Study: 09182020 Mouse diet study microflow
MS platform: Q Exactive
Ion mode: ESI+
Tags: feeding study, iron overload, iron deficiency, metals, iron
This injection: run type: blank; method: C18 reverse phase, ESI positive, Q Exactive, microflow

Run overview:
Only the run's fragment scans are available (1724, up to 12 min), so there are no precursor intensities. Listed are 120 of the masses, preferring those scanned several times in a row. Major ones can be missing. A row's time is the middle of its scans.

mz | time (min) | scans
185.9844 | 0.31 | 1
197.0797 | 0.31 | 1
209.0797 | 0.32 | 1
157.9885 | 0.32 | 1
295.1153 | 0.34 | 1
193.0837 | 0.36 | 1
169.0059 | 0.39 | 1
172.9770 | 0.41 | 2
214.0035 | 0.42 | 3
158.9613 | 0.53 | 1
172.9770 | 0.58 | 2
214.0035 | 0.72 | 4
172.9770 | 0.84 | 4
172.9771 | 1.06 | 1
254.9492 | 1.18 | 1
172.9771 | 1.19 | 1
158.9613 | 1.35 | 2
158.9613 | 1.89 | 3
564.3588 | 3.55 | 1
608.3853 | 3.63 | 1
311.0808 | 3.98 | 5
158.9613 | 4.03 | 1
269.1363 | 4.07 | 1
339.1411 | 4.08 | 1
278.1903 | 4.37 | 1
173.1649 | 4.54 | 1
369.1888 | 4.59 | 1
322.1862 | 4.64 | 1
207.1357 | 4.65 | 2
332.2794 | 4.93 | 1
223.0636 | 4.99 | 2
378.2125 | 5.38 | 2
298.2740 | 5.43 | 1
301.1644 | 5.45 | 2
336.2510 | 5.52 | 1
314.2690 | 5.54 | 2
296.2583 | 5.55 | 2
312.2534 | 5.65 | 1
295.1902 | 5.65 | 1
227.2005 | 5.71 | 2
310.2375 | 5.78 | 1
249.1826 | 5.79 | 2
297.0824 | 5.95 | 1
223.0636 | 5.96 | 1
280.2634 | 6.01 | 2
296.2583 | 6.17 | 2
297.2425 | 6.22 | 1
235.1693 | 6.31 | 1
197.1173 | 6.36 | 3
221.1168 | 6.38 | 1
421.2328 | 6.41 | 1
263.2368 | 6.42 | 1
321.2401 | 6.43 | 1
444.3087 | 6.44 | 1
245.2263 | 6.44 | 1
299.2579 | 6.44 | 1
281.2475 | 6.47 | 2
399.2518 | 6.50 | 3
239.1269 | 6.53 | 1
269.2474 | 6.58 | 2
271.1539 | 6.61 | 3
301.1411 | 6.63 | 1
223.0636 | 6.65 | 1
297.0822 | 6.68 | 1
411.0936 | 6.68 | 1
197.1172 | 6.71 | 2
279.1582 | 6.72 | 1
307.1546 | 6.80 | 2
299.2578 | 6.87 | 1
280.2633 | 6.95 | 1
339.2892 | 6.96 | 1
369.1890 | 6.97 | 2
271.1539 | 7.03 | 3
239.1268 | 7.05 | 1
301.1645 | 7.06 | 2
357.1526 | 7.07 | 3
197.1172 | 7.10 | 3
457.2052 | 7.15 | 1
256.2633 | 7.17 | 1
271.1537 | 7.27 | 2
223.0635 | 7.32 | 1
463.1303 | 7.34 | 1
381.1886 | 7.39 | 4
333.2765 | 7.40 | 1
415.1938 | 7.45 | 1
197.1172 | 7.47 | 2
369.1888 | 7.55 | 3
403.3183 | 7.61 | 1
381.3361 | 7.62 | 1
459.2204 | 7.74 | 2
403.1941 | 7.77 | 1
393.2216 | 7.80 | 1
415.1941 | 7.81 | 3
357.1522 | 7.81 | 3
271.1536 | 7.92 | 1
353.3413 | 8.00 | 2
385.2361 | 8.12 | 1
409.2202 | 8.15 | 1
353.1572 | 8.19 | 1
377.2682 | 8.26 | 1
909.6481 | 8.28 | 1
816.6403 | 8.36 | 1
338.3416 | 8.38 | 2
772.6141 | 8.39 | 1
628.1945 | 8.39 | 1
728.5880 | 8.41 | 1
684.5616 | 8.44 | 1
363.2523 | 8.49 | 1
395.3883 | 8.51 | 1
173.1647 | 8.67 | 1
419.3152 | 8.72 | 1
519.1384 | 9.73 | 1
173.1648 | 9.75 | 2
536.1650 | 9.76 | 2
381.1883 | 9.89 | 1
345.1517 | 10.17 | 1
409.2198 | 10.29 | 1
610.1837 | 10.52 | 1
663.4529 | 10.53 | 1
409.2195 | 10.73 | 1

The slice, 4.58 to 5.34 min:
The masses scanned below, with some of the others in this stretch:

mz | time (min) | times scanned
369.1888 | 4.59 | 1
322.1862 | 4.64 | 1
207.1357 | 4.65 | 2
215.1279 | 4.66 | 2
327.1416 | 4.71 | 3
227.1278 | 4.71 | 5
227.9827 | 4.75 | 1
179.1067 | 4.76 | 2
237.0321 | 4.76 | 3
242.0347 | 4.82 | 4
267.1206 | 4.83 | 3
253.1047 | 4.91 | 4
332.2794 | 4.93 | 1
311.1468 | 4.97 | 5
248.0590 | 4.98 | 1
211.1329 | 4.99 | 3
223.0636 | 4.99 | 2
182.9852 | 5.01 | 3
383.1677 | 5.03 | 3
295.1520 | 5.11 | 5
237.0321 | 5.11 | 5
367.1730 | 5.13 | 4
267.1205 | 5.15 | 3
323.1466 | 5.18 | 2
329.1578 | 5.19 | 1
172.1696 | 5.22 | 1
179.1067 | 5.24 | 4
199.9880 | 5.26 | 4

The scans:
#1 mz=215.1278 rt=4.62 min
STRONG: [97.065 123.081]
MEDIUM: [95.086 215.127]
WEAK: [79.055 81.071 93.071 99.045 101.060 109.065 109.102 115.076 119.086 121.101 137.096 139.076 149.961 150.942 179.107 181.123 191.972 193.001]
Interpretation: Ion formula C11H19O4+; adduct and structure open.
Assigned peaks: 215.127 = C11H19O4+ precursor; 179.107 = C11H15O2+ (loss of 2 H2O); 139.076 = C8H11O2+ (loss of C3H8O2); 109.102 = C8H13+ (loss of C3H6O4); 109.065 = C7H9O+ (loss of C4H10O3); 101.060 = C5H9O2+ (loss of C6H10O2); 99.045 = C5H7O2+ (loss of C6H12O2); 97.065 = C6H9O+ (loss of C5H10O3); 95.086 = C7H11+ (loss of C4H8O4); 81.071 = C6H9+ (loss of C5H10O4); 79.055 = C6H7+ (loss of C5H12O4)

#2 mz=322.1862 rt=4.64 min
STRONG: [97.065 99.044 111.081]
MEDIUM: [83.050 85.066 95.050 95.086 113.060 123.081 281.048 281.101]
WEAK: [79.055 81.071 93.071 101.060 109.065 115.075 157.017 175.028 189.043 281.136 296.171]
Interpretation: Likely formula C14H24O7 ([M+NH4]+, ion C14H28NO7+).
Assigned peaks: 296.171 = C12H26NO7+ (loss of C2H2); 115.075 = C6H11O2+; 113.060 = C6H9O2+; 111.081 = C7H11O+; 109.065 = C7H9O+; 101.060 = C5H9O2+; 99.044 = C5H7O2+; 97.065 = C6H9O+; 95.086 = C7H11+; 95.050 = C6H7O+; 93.071 = C7H9+; 85.066 = C5H9O+; 83.050 = C5H7O+; 81.071 = C6H9+; 79.055 = C6H7+

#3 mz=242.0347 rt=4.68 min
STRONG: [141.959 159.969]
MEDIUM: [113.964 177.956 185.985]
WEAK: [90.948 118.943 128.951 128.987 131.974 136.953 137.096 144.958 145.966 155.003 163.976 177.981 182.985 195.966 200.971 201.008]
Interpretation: Reads as inorganic or metal-containing ion.

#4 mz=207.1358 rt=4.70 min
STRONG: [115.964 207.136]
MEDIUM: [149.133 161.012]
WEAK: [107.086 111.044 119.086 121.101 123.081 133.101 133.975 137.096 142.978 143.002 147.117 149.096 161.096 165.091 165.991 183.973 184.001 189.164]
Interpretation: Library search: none. Formula: undetermined. By mass alone: 133.101 C10H13+.

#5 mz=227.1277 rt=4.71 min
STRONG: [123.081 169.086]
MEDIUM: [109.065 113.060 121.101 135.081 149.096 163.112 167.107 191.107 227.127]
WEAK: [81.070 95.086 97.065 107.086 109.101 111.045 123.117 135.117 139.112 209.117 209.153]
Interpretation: Likely formula C12H18O4 ([M+H]+, ion C12H19O4+).
Assigned peaks: 227.127 = C12H19O4+ precursor; 209.117 = C12H17O3+ (loss of H2O); 191.107 = C12H15O2+ (loss of 2 H2O); 169.086 = C9H13O3+ (loss of C3H6O); 167.107 = C10H15O2+ (loss of C2H4O2); 163.112 = C11H15O+ (loss of CH2O2 + H2O); 149.096 = C10H13O+ (loss of C2H6O3); 139.112 = C9H15O+ (loss of C3H4O3); 135.117 = C10H15+ (loss of C2H4O4); 135.081 = C9H11O+ (loss of C3H8O3); 113.060 = C6H9O2+ (loss of C6H10O2); 111.045 = C6H7O2+ (loss of C6H12O2); 109.101 = C8H13+ (loss of C4H6O4); 109.065 = C7H9O+ (loss of C5H10O3); 107.086 = C8H11+ (loss of C4H8O4); 97.065 = C6H9O+ (loss of C6H10O3); 95.086 = C7H11+ (loss of C5H8O4); 81.070 = C6H9+ (loss of C6H10O4)

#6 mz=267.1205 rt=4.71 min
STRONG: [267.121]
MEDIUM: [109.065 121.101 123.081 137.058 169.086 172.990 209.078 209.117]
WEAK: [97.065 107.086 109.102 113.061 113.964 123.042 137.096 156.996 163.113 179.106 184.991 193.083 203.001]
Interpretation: Likely formula C12H20O5 ([M+Na]+, ion C12H20NaO5+).
Assigned peaks: 267.121 = C12H20NaO5+ precursor; 209.078 = C9H14NaO4+ (loss of C3H6O); 179.106 = C9H16NaO2+ (loss of C3H4O3); 169.086 = C9H13O3+ (loss of C3H7NaO2); 163.113 = C11H15O+; 113.061 = C6H9O2+ (loss of C6H11NaO3); 109.102 = C8H13+ (loss of C4H7NaO5); 109.065 = C7H9O+ (loss of C5H11NaO4); 107.086 = C8H11+ (loss of C4H9NaO5); 97.065 = C6H9O+ (loss of C6H11NaO4)

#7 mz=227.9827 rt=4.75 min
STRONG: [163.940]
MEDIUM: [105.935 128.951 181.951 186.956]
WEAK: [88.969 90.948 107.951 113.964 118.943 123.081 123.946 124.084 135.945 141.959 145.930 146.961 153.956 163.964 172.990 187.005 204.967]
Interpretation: Reads as inorganic or metal-containing ion.

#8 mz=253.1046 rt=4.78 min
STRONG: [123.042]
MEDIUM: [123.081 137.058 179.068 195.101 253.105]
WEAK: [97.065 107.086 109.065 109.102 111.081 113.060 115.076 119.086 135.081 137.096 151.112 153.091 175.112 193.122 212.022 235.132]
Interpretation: Best ion formula, uncertain: C11H18NaO5+.
Assigned peaks: 253.105 = C11H18NaO5+ precursor; 179.068 = C8H12NaO3+ (loss of C3H6O2); 153.091 = C9H13O2+ (loss of C2H5NaO3); 151.112 = C10H15O+ (loss of CH3NaO4); 135.081 = C9H11O+; 119.086 = C9H11+; 115.076 = C6H11O2+ (loss of C5H7NaO3); 113.060 = C6H9O2+ (loss of C5H9NaO3); 111.081 = C7H11O+ (loss of C4H7NaO4); 109.102 = C8H13+ (loss of C3H5NaO5); 109.065 = C7H9O+ (loss of C4H9NaO4); 107.086 = C8H11+ (loss of C3H7NaO5); 97.065 = C6H9O+ (loss of C5H9NaO4)

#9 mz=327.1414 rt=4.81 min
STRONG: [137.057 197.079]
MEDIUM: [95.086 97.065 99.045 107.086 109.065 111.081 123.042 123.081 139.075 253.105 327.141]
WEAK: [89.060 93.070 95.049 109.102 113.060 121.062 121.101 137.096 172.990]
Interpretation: Likely formula C14H24O7 ([M+Na]+, ion C14H24NaO7+).
Assigned peaks: 327.141 = C14H24NaO7+ precursor; 253.105 = C11H18NaO5+ (loss of C3H6O2); 197.079 = C8H14NaO4+ (loss of C6H10O3); 139.075 = C8H11O2+ (loss of C6H13NaO5); 121.062 = C6H10NaO+; 113.060 = C6H9O2+; 111.081 = C7H11O+; 109.102 = C8H13+; 109.065 = C7H9O+; 107.086 = C8H11+; 99.045 = C5H7O2+; 97.065 = C6H9O+; 95.086 = C7H11+; 95.049 = C6H7O+; 93.070 = C7H9+; 89.060 = C4H9O2+

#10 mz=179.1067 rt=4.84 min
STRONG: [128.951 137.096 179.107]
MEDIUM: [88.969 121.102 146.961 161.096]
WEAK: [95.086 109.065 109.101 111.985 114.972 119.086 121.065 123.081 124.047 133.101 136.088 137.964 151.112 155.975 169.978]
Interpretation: Likely formula C11H14O2 ([M+H]+, ion C11H15O2+).

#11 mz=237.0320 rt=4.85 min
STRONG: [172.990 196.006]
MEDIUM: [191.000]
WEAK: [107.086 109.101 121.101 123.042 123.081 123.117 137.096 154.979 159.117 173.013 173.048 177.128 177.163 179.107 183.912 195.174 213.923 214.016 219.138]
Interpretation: Likely iron adduct ion: FeC9H13N2O2+.

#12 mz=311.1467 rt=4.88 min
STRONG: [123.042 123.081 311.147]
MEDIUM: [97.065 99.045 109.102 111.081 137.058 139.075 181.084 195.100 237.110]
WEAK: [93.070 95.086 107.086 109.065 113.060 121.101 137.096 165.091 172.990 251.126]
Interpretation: Best ion formula, uncertain: C14H24NaO6+.
Assigned peaks: 311.147 = C14H24NaO6+ precursor; 251.126 = C12H20NaO4+ (loss of C2H4O2); 237.110 = C11H18NaO4+ (loss of C3H6O2); 195.100 = C9H16NaO3+ (loss of C5H8O3); 181.084 = C8H14NaO3+ (loss of C6H10O3); 165.091 = C10H13O2+; 139.075 = C8H11O2+ (loss of C6H13NaO4); 113.060 = C6H9O2+ (loss of C8H15NaO4); 111.081 = C7H11O+; 109.102 = C8H13+; 109.065 = C7H9O+; 107.086 = C8H11+; 99.045 = C5H7O2+; 97.065 = C6H9O+; 95.086 = C7H11+; 93.070 = C7H9+

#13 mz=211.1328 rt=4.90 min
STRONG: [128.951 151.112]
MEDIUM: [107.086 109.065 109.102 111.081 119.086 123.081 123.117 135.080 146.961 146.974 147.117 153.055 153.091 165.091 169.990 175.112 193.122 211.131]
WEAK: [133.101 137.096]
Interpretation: Likely formula C12H18O3 ([M+H]+, ion C12H19O3+).
Assigned peaks: 193.122 = C12H17O2+ (loss of H2O); 175.112 = C12H15O+ (loss of 2 H2O); 165.091 = C10H13O2+ (loss of C2H6O); 153.091 = C9H13O2+ (loss of C3H6O); 153.055 = C8H9O3+ (loss of C4H10); 151.112 = C10H15O+ (loss of C2H4O2); 147.117 = C11H15+ (loss of CH2O2 + H2O); 135.080 = C9H11O+ (loss of C3H8O2); 133.101 = C10H13+ (loss of C2H6O3); 119.086 = C9H11+ (loss of C3H8O3); 111.081 = C7H11O+ (loss of C5H8O2); 109.102 = C8H13+ (loss of C4H6O3); 109.065 = C7H9O+ (loss of C5H10O2); 107.086 = C8H11+ (loss of C4H8O3)

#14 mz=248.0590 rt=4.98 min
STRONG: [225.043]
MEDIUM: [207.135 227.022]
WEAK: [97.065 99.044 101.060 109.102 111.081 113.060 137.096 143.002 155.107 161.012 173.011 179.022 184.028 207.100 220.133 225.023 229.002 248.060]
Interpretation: Reads as siloxane background ion.

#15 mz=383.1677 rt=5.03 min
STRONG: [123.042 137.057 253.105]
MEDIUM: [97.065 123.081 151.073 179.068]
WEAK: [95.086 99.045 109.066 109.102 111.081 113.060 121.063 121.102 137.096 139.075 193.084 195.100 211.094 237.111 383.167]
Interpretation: Best ion formula, uncertain: C17H28NaO8+.
Assigned peaks: 383.167 = C17H28NaO8+ precursor; 253.105 = C11H18NaO5+ (loss of C6H10O3); 237.111 = C11H18NaO4+ (loss of C6H10O4); 211.094 = C9H16NaO4+ (loss of C8H12O4); 195.100 = C9H16NaO3+ (loss of C8H12O5); 193.084 = C9H14NaO3+ (loss of C8H14O5); 179.068 = C8H12NaO3+; 151.073 = C7H12NaO2+; 139.075 = C8H11O2+; 121.063 = C6H10NaO+; 113.060 = C6H9O2+; 111.081 = C7H11O+; 109.102 = C8H13+; 109.066 = C7H9O+; 99.045 = C5H7O2+; 97.065 = C6H9O+; 95.086 = C7H11+

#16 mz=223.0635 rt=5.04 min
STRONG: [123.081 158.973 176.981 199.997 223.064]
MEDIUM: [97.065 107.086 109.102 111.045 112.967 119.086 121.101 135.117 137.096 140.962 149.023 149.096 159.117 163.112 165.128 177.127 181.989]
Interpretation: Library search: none. Formula: undetermined. By mass alone: 119.086 C9H11+, 107.086 C8H11+, 97.065 C6H9O+.

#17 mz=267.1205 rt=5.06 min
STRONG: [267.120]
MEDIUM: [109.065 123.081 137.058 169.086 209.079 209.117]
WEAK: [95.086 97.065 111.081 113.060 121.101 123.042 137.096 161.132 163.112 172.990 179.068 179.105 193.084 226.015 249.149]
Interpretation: Likely formula C12H20O5 ([M+Na]+, ion C12H20NaO5+).
Assigned peaks: 267.120 = C12H20NaO5+ precursor; 209.117 = C12H17O3+; 209.079 = C9H14NaO4+ (loss of C3H6O); 193.084 = C9H14NaO3+ (loss of C3H6O2); 179.105 = C9H16NaO2+ (loss of C3H4O3); 179.068 = C8H12NaO3+ (loss of C4H8O2); 169.086 = C9H13O3+ (loss of C3H7NaO2); 163.112 = C11H15O+; 113.060 = C6H9O2+ (loss of C6H11NaO3); 111.081 = C7H11O+ (loss of C5H9NaO4); 109.065 = C7H9O+ (loss of C5H11NaO4); 97.065 = C6H9O+ (loss of C6H11NaO4); 95.086 = C7H11+ (loss of C5H9NaO5)

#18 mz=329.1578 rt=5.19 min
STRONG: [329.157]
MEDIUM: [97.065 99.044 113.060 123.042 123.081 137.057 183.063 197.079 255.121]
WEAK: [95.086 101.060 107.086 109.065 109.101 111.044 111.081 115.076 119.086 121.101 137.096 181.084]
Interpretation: Best ion formula, uncertain: C14H26NaO7+. Another ion of the same compound would help confirm this.
Assigned peaks: 329.157 = C14H26NaO7+ precursor; 255.121 = C11H20NaO5+ (loss of C3H6O2); 197.079 = C8H14NaO4+ (loss of C6H12O3); 183.063 = C7H12NaO4+ (loss of C7H14O3); 181.084 = C8H14NaO3+ (loss of C6H12O4); 119.086 = C9H11+; 115.076 = C6H11O2+; 113.060 = C6H9O2+; 111.081 = C7H11O+; 111.044 = C6H7O2+; 109.101 = C8H13+; 109.065 = C7H9O+; 107.086 = C8H11+; 101.060 = C5H9O2+; 99.044 = C5H7O2+; 97.065 = C6H9O+; 95.086 = C7H11+

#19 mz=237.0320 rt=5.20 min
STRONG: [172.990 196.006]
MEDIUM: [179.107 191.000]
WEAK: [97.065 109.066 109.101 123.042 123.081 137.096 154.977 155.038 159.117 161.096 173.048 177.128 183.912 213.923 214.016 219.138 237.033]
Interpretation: Likely iron adduct ion: FeC9H13N2O2+.

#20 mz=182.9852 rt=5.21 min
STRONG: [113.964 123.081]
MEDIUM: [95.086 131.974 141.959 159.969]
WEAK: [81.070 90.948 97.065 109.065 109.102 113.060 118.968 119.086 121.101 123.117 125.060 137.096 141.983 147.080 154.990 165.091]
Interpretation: Reads as inorganic or metal-containing ion.

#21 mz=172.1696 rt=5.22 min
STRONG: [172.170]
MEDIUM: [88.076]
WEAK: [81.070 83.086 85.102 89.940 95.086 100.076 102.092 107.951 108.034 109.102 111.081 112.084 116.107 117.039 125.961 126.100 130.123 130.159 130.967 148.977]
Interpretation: Likely formula C10H21NO ([M+H]+, ion C10H22NO+).

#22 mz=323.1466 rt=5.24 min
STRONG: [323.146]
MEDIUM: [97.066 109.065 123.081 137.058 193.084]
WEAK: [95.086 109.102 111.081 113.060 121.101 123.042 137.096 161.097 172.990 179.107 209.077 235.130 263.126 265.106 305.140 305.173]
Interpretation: Likely formula C15H24O6 ([M+Na]+, ion C15H24NaO6+).
Assigned peaks: 323.146 = C15H24NaO6+ precursor; 265.106 = C12H18NaO5+ (loss of C3H6O); 263.126 = C13H20NaO4+ (loss of C2H4O2); 193.084 = C9H14NaO3+ (loss of C6H10O3); 179.107 = C11H15O2+ (loss of C4H9NaO4); 161.097 = C11H13O+; 113.060 = C6H9O2+; 111.081 = C7H11O+; 109.102 = C8H13+; 109.065 = C7H9O+; 97.066 = C6H9O+; 95.086 = C7H11+

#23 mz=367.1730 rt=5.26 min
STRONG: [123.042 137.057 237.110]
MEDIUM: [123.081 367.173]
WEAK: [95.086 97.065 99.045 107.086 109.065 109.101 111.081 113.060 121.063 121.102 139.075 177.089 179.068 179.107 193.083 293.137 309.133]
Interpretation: Best ion formula, uncertain: C17H28NaO7+.
Assigned peaks: 367.173 = C17H28NaO7+ precursor; 309.133 = C14H22NaO6+ (loss of C3H6O); 293.137 = C14H22NaO5+ (loss of C3H6O2); 237.110 = C11H18NaO4+ (loss of C6H10O3); 179.107 = C11H15O2+ (loss of C6H13NaO5); 179.068 = C8H12NaO3+ (loss of C9H16O4); 177.089 = C9H14NaO2+ (loss of C8H14O5); 139.075 = C8H11O2+; 121.063 = C6H10NaO+; 113.060 = C6H9O2+; 111.081 = C7H11O+; 109.101 = C8H13+; 109.065 = C7H9O+; 107.086 = C8H11+; 99.045 = C5H7O2+; 97.065 = C6H9O+; 95.086 = C7H11+

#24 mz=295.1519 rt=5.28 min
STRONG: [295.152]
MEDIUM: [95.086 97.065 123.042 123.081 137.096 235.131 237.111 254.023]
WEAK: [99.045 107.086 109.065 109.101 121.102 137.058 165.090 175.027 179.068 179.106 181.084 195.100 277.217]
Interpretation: Likely formula C14H24O5 ([M+Na]+, ion C14H24NaO5+).
Assigned peaks: 295.152 = C14H24NaO5+ precursor; 237.111 = C11H18NaO4+ (loss of C3H6O); 235.131 = C12H20NaO3+ (loss of C2H4O2); 195.100 = C9H16NaO3+ (loss of C5H8O2); 181.084 = C8H14NaO3+ (loss of C6H10O2); 179.106 = C9H16NaO2+ (loss of C5H8O3); 179.068 = C8H12NaO3+ (loss of C6H12O2); 165.090 = C8H14NaO2+ (loss of C6H10O3); 109.101 = C8H13+ (loss of C6H11NaO5); 109.065 = C7H9O+ (loss of C7H15NaO4); 107.086 = C8H11+ (loss of C6H13NaO5); 99.045 = C5H7O2+ (loss of C9H17NaO3); 97.065 = C6H9O+ (loss of C8H15NaO4); 95.086 = C7H11+

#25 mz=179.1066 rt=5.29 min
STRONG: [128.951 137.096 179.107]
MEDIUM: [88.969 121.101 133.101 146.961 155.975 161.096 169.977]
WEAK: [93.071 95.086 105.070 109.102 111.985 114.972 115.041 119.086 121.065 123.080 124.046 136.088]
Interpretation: Likely formula C11H14O2 ([M+H]+, ion C11H15O2+).

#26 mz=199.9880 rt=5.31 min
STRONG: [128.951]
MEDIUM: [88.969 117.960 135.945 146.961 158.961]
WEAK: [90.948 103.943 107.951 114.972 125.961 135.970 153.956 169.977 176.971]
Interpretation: Reads as inorganic or metal-containing ion.

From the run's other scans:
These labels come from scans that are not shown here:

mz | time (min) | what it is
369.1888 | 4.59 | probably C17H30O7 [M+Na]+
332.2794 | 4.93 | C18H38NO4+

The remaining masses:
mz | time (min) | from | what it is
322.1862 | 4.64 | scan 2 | probably C14H24O7 [M+NH4]+
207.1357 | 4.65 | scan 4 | no label
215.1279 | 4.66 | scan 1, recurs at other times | C11H19O4+ (perhaps background, or a peak's tail)
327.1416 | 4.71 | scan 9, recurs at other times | probably C14H24O7 [M+Na]+ (perhaps background, or a peak's tail)
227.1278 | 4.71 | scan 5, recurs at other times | probably C12H18O4 [M+H]+ (perhaps background, or a peak's tail)
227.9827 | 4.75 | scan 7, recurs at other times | probably an inorganic or metal-containing ion (perhaps background, or a peak's tail)
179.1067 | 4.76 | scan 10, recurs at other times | probably C11H14O2 [M+H]+ (perhaps background, or a peak's tail)
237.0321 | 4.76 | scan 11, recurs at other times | probably an iron adduct ion (perhaps background, or a peak's tail)
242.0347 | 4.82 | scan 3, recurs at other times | probably an inorganic or metal-containing ion (perhaps background, or a peak's tail)
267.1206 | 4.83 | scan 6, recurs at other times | probably C12H20O5 [M+Na]+ (perhaps background, or a peak's tail)
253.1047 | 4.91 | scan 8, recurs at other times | tentatively C11H18NaO5+ (perhaps background, or a peak's tail)
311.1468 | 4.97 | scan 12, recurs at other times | tentatively C14H24NaO6+ (perhaps background, or a peak's tail)
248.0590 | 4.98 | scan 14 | probably a siloxane background ion
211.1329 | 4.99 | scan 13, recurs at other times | probably C12H18O3 [M+H]+ (perhaps background, or a peak's tail)
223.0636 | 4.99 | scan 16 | no label
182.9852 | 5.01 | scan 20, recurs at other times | probably an inorganic or metal-containing ion (perhaps background, or a peak's tail)
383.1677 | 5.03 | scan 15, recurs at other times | tentatively C17H28NaO8+ (perhaps background, or a peak's tail)
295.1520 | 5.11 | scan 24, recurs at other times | probably C14H24O5 [M+Na]+ (perhaps background, or a peak's tail)
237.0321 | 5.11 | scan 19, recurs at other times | probably an iron adduct ion (perhaps background, or a peak's tail)
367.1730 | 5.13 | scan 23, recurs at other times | tentatively C17H28NaO7+ (perhaps background, or a peak's tail)
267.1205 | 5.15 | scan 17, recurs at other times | probably C12H20O5 [M+Na]+ (perhaps background, or a peak's tail)
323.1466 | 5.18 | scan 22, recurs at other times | probably C15H24O6 [M+Na]+ (perhaps background, or a peak's tail)
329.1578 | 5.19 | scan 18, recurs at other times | tentatively C14H26NaO7+ (perhaps background, or a peak's tail)
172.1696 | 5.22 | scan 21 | probably C10H21NO [M+H]+
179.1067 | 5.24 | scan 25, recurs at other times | probably C11H14O2 [M+H]+ (perhaps background, or a peak's tail)
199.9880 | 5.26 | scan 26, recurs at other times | probably an inorganic or metal-containing ion (perhaps background, or a peak's tail)